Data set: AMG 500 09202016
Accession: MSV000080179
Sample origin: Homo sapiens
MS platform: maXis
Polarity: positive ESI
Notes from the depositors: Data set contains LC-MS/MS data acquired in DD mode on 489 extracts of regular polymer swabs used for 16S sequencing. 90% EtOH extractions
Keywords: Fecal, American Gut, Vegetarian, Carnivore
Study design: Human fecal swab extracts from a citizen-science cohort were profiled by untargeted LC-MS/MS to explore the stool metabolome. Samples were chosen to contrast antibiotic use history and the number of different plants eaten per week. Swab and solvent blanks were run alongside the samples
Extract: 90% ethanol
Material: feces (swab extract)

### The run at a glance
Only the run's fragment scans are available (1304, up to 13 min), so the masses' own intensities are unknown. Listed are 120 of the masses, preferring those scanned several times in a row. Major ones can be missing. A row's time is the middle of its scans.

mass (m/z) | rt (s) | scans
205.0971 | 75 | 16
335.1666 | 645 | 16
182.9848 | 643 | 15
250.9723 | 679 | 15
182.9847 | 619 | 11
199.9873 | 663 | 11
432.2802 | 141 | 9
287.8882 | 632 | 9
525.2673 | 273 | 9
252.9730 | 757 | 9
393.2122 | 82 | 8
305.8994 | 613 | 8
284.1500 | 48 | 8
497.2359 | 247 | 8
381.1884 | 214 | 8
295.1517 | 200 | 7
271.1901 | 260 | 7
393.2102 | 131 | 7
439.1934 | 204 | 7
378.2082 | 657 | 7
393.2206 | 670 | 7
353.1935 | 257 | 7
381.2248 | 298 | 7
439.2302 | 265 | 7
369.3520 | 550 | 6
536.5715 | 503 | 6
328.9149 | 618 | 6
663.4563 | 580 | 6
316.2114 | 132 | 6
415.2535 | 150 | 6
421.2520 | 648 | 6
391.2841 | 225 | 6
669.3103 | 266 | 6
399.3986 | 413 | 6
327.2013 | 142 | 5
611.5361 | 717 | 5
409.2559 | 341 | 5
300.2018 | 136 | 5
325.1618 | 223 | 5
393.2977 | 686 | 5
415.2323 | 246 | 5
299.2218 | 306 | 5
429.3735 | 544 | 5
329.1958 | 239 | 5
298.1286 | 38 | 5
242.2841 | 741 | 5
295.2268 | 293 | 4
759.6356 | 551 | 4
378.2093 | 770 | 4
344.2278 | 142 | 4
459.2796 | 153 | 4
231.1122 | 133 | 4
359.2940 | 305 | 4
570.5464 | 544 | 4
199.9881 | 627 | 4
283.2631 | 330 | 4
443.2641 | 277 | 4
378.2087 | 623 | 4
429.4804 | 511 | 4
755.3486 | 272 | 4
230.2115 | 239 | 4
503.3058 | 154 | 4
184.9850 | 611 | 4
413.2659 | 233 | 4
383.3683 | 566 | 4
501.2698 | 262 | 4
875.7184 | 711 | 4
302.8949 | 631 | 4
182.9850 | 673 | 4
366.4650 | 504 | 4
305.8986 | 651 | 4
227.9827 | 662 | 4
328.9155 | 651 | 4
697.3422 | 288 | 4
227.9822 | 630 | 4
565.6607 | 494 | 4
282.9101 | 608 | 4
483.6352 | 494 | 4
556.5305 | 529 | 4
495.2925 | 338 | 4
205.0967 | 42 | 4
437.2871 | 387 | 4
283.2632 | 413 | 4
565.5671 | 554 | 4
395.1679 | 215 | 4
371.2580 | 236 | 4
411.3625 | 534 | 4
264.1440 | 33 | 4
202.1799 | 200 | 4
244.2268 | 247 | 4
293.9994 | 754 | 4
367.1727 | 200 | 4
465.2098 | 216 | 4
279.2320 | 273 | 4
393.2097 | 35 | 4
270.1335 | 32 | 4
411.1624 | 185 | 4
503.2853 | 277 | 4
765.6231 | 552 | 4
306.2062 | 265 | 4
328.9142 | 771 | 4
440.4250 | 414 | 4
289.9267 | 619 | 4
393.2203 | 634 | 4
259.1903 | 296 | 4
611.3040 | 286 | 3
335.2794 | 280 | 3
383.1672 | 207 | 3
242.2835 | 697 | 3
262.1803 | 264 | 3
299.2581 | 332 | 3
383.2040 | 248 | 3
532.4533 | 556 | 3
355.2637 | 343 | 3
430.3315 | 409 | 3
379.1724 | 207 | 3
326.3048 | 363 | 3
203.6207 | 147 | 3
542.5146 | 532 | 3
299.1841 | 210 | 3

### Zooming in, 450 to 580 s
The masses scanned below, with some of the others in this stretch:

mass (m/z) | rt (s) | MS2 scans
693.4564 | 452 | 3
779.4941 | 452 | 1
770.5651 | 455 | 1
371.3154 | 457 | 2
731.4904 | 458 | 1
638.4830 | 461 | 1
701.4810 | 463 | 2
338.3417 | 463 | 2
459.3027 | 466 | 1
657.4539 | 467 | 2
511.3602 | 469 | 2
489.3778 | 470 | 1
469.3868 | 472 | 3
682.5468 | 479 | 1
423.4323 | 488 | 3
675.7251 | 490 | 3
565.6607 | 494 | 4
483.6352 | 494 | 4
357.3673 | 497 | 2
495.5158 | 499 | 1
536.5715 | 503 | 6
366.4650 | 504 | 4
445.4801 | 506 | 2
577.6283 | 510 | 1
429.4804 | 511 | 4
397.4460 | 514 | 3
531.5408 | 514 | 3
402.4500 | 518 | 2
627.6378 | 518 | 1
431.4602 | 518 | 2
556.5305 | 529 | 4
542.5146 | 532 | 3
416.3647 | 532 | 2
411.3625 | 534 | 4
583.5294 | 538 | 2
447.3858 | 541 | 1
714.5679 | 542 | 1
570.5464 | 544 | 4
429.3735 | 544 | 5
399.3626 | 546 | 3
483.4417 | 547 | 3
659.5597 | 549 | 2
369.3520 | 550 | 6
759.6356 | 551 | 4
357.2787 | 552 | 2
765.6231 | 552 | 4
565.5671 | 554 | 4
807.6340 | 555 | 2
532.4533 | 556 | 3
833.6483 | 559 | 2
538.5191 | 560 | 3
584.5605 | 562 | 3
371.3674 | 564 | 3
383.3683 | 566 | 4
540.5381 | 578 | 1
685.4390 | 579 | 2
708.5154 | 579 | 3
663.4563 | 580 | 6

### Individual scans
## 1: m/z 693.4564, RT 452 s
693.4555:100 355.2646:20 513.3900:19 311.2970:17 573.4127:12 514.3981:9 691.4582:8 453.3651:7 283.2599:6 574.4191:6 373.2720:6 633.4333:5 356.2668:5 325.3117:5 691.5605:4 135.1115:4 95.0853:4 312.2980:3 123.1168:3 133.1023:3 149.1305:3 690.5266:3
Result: Neutral losses: C2H4O2 to 633.4333, C6H12O6 to 513.3900. Fragments with one fitting formula: 123.1168 C9H15+, 95.0853 C7H11+.

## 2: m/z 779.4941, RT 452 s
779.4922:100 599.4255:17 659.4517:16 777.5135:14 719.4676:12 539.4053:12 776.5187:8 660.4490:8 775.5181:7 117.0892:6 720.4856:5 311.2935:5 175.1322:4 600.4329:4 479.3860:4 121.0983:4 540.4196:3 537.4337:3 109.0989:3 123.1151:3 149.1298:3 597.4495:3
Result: Tentative composition C43H71O12+.

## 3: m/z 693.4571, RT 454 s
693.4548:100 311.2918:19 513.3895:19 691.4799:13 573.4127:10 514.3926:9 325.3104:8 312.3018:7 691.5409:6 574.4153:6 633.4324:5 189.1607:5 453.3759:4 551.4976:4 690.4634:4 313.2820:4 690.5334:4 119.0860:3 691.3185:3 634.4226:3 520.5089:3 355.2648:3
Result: Tentative composition C39H65O10+.

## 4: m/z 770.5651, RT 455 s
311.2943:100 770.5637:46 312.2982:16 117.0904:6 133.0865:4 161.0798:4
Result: Tentative composition C39H80NO13+.

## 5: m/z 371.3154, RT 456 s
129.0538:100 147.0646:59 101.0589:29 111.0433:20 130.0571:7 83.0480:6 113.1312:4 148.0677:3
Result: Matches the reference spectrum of Di(2-ethylhexyl) adipate. Formula C22H42O4, ion [M+H]+, structure CCCCC(CC)COC(=O)CCCCC(=O)OCC(CC)CCCC. Belongs to Fatty Acyls.
Assigned peaks: 147.0646 = C6H11O4+; 129.0538 = C6H9O3+; 111.0433 = C6H7O2+; 101.0589 = C5H9O2+

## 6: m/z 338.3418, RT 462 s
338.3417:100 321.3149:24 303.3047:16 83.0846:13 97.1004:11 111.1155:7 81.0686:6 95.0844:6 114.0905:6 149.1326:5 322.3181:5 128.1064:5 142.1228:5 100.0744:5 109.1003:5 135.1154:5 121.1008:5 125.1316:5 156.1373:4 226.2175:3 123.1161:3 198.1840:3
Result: Tentatively the lipid FA 22:1 amide (C22H43NO, [M+H]+).
Assigned peaks: 338.3417 = C22H44NO+ (precursor); 321.3149 = C22H41O+ (loss of NH3); 198.1840 = C12H24NO+; 156.1373 = C9H18NO+; 149.1326 = C11H17+; 142.1228 = C8H16NO+; 135.1154 = C10H15+; 128.1064 = C7H14NO+; 125.1316 = C9H17+; 123.1161 = C9H15+; 121.1008 = C9H13+; 114.0905 = C6H12NO+; 111.1155 = C8H15+; 109.1003 = C8H13+; 100.0744 = C5H10NO+; 97.1004 = C7H13+; 95.0844 = C7H11+; 83.0846 = C6H11+; 81.0686 = C6H9+

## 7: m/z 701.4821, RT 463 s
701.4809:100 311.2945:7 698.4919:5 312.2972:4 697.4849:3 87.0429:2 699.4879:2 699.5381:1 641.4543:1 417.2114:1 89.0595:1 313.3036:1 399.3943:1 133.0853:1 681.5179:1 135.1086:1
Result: Tentative composition C36H70NaO11+. This scan alone may not settle the call.

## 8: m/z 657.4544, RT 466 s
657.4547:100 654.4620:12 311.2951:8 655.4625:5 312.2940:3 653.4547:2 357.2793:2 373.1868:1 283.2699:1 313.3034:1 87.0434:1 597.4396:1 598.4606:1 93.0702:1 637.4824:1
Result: Composition C34H66NaO10+; not identified further. This scan alone may not settle the call.

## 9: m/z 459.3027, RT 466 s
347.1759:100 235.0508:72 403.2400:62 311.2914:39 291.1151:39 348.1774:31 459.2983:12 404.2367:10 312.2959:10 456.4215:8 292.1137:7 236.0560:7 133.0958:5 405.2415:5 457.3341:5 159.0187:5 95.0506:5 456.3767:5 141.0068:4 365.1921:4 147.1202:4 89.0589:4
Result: Fragments with one fitting formula: 133.0958 C5H13N2O2+. Ranked ion formulas (unconfirmed): C23H49NaO3PS+, score 0.13.

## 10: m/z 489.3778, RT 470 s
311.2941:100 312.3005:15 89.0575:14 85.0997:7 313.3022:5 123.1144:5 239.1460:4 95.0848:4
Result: Ranked ion formulas (unconfirmed): C27H53O7+, score 0.18.

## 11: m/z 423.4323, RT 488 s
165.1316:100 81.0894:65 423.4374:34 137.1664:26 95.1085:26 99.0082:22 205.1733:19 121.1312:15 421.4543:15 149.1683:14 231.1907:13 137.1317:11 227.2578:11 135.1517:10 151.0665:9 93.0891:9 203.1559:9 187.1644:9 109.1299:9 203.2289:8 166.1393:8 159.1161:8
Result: Fragments with one fitting formula: 159.1161 C12H15+, 137.1317 C10H17+.

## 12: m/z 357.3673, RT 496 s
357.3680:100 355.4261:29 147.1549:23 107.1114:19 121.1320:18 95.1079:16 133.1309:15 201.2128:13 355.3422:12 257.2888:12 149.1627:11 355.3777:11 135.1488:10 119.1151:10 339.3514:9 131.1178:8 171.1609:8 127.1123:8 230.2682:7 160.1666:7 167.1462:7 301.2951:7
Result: Fragments with one fitting formula: 131.1178 C6H15N2O+.

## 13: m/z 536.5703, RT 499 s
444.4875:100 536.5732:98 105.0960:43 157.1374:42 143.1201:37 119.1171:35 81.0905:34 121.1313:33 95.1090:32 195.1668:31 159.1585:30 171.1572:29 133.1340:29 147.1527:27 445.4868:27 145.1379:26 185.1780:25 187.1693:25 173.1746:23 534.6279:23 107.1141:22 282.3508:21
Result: Fragments with one fitting formula: 173.1746 C8H21N4+, 119.1171 C5H15N2O+.

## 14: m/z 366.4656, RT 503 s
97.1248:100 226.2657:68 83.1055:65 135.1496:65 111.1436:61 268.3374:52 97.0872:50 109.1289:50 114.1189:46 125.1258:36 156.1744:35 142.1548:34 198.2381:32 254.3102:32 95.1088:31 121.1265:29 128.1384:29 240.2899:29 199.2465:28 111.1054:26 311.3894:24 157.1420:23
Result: Fragments with one fitting formula: 156.1744 C10H22N+.

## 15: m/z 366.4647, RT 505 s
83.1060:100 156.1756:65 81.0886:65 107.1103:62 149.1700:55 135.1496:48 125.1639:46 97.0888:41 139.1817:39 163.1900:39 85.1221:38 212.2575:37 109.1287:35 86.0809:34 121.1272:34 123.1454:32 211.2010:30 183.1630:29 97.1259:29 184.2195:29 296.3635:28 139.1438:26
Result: Unassigned.

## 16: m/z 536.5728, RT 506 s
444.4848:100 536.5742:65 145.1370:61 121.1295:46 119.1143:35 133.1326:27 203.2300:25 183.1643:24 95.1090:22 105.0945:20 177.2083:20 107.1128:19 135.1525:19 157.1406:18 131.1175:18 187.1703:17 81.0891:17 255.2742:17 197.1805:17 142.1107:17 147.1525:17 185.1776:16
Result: Fragments with one fitting formula: 133.1326 C6H17N2O+, 131.1175 C6H15N2O+.

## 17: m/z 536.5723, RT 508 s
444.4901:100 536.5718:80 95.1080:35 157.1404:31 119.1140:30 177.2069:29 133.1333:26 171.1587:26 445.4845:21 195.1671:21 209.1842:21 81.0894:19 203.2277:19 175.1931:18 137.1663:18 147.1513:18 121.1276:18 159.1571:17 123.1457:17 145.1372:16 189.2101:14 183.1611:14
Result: Fragments with one fitting formula: 133.1333 C6H17N2O+.

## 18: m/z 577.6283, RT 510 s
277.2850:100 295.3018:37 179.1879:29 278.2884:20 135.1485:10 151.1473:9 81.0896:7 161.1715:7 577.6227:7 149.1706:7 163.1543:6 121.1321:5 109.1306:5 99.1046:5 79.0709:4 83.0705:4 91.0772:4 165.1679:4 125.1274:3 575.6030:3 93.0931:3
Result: Fragments with one fitting formula: 163.1543 C6H19N4O+, 151.1473 C11H19+.

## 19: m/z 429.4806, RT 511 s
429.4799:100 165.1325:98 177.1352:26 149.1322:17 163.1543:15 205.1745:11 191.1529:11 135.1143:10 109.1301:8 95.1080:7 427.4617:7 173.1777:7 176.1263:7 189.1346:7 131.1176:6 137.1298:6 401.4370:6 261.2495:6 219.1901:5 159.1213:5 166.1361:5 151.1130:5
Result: Fragments with one fitting formula: 163.1543 C6H19N4O+, 149.1322 C11H17+, 131.1176 C6H15N2O+.

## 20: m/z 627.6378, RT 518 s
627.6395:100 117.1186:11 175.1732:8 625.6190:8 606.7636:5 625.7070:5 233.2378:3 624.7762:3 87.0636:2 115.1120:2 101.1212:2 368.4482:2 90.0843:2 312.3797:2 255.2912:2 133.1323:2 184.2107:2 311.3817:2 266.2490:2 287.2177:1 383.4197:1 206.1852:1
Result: Fragments with one fitting formula: 133.1323 C6H17N2O+.

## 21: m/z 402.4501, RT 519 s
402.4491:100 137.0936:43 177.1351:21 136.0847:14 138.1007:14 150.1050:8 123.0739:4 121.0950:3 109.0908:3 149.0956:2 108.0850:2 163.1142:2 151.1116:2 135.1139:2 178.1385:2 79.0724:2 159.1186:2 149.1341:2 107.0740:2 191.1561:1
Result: Fragments with one fitting formula: 151.1116 C10H15O+, 149.0956 C10H13O+.

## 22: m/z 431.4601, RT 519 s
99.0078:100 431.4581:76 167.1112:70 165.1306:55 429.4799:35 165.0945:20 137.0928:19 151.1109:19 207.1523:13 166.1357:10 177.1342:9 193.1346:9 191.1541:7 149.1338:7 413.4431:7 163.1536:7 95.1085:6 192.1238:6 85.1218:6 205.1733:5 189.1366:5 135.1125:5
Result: Fragments with one fitting formula: 151.1109 C10H15O+, 99.0078 C4H3O3+.

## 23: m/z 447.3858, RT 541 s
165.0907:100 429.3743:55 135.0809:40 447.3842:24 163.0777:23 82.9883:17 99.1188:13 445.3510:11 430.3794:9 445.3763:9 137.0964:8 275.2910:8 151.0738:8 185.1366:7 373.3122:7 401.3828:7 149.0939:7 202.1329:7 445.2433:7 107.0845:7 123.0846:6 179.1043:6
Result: Neutral losses: H2O to 429.3743. Fragments with one fitting formula: 165.0907 C10H13O2+, 107.0845 C8H11+.

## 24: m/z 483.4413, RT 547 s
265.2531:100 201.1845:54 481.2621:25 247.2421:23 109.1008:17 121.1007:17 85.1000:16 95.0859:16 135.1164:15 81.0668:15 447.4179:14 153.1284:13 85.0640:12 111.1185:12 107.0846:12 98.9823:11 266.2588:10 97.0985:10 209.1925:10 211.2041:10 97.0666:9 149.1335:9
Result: Tentative composition C30H59O4+. This scan alone may not settle the call.

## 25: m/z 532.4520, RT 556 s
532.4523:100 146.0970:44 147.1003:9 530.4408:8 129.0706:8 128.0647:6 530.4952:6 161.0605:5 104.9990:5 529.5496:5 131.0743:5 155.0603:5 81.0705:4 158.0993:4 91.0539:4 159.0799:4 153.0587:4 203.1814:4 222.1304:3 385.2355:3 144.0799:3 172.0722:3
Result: Fragments with one fitting formula: 144.0799 C10H10N+, 91.0539 C7H7+.

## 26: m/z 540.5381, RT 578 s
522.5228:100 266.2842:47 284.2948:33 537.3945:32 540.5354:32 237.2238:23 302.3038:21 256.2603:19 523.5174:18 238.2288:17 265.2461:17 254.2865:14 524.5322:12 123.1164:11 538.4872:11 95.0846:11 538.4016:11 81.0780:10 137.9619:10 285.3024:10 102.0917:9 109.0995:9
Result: Fragments with one fitting formula: 123.1164 C9H15+, 95.0846 C7H11+.

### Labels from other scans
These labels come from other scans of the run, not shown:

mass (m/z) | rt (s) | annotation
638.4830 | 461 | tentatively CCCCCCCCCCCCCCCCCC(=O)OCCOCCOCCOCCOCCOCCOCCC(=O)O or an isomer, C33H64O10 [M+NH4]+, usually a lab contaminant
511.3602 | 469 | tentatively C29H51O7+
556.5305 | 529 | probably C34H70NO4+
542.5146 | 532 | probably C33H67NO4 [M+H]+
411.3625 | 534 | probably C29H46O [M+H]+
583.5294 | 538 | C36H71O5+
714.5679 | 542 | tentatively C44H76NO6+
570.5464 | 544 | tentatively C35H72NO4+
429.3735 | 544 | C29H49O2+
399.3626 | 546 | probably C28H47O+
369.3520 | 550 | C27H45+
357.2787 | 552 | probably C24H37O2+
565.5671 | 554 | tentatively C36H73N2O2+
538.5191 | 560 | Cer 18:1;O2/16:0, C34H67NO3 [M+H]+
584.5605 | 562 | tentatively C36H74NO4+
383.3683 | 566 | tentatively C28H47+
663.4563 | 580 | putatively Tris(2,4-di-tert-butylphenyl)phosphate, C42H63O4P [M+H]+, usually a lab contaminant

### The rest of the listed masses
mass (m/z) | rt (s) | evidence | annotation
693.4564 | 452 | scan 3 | tentatively C39H65O10+
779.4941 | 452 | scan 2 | tentatively C43H71O12+
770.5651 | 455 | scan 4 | tentatively C39H80NO13+
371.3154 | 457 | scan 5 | putatively Di(2-ethylhexyl) adipate, C22H42O4 [M+H]+, usually a lab contaminant
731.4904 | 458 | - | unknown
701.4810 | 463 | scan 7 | tentatively C36H70NaO11+
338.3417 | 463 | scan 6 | tentatively FA 22:1 amide, C22H43NO [M+H]+, usually a lab contaminant
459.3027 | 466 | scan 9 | unknown
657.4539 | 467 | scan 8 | probably C34H66NaO10+
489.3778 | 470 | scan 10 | unknown
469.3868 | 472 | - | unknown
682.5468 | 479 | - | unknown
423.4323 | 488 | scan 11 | unknown
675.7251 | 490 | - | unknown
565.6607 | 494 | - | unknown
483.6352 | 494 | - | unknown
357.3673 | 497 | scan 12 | unknown
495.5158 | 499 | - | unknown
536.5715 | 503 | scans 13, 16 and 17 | unknown
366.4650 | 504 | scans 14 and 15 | unknown
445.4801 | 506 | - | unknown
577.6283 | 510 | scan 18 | unknown
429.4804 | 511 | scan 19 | unknown
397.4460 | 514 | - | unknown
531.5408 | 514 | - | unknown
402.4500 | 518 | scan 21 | unknown
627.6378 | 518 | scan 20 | unknown
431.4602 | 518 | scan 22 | unknown
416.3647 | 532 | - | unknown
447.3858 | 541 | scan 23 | unknown
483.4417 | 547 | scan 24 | tentatively C30H59O4+
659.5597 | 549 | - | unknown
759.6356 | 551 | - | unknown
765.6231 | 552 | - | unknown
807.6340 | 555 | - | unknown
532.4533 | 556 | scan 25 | unknown
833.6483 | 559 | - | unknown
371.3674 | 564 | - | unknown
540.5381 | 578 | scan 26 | unknown
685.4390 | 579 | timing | probably [M+Na]+ of the molecule that gives 663.4563 (putatively Tris(2,4-di-tert-butylphenyl)phosphate), usually a lab contaminant
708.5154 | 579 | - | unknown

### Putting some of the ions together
- At 580 s, 2 masses probably come from one molecule, putatively Tris(2,4-di-tert-butylphenyl)phosphate (C42H63O4P), usually a lab contaminant: 663.4563 [M+H]+ and 685.4390 [M+Na]+.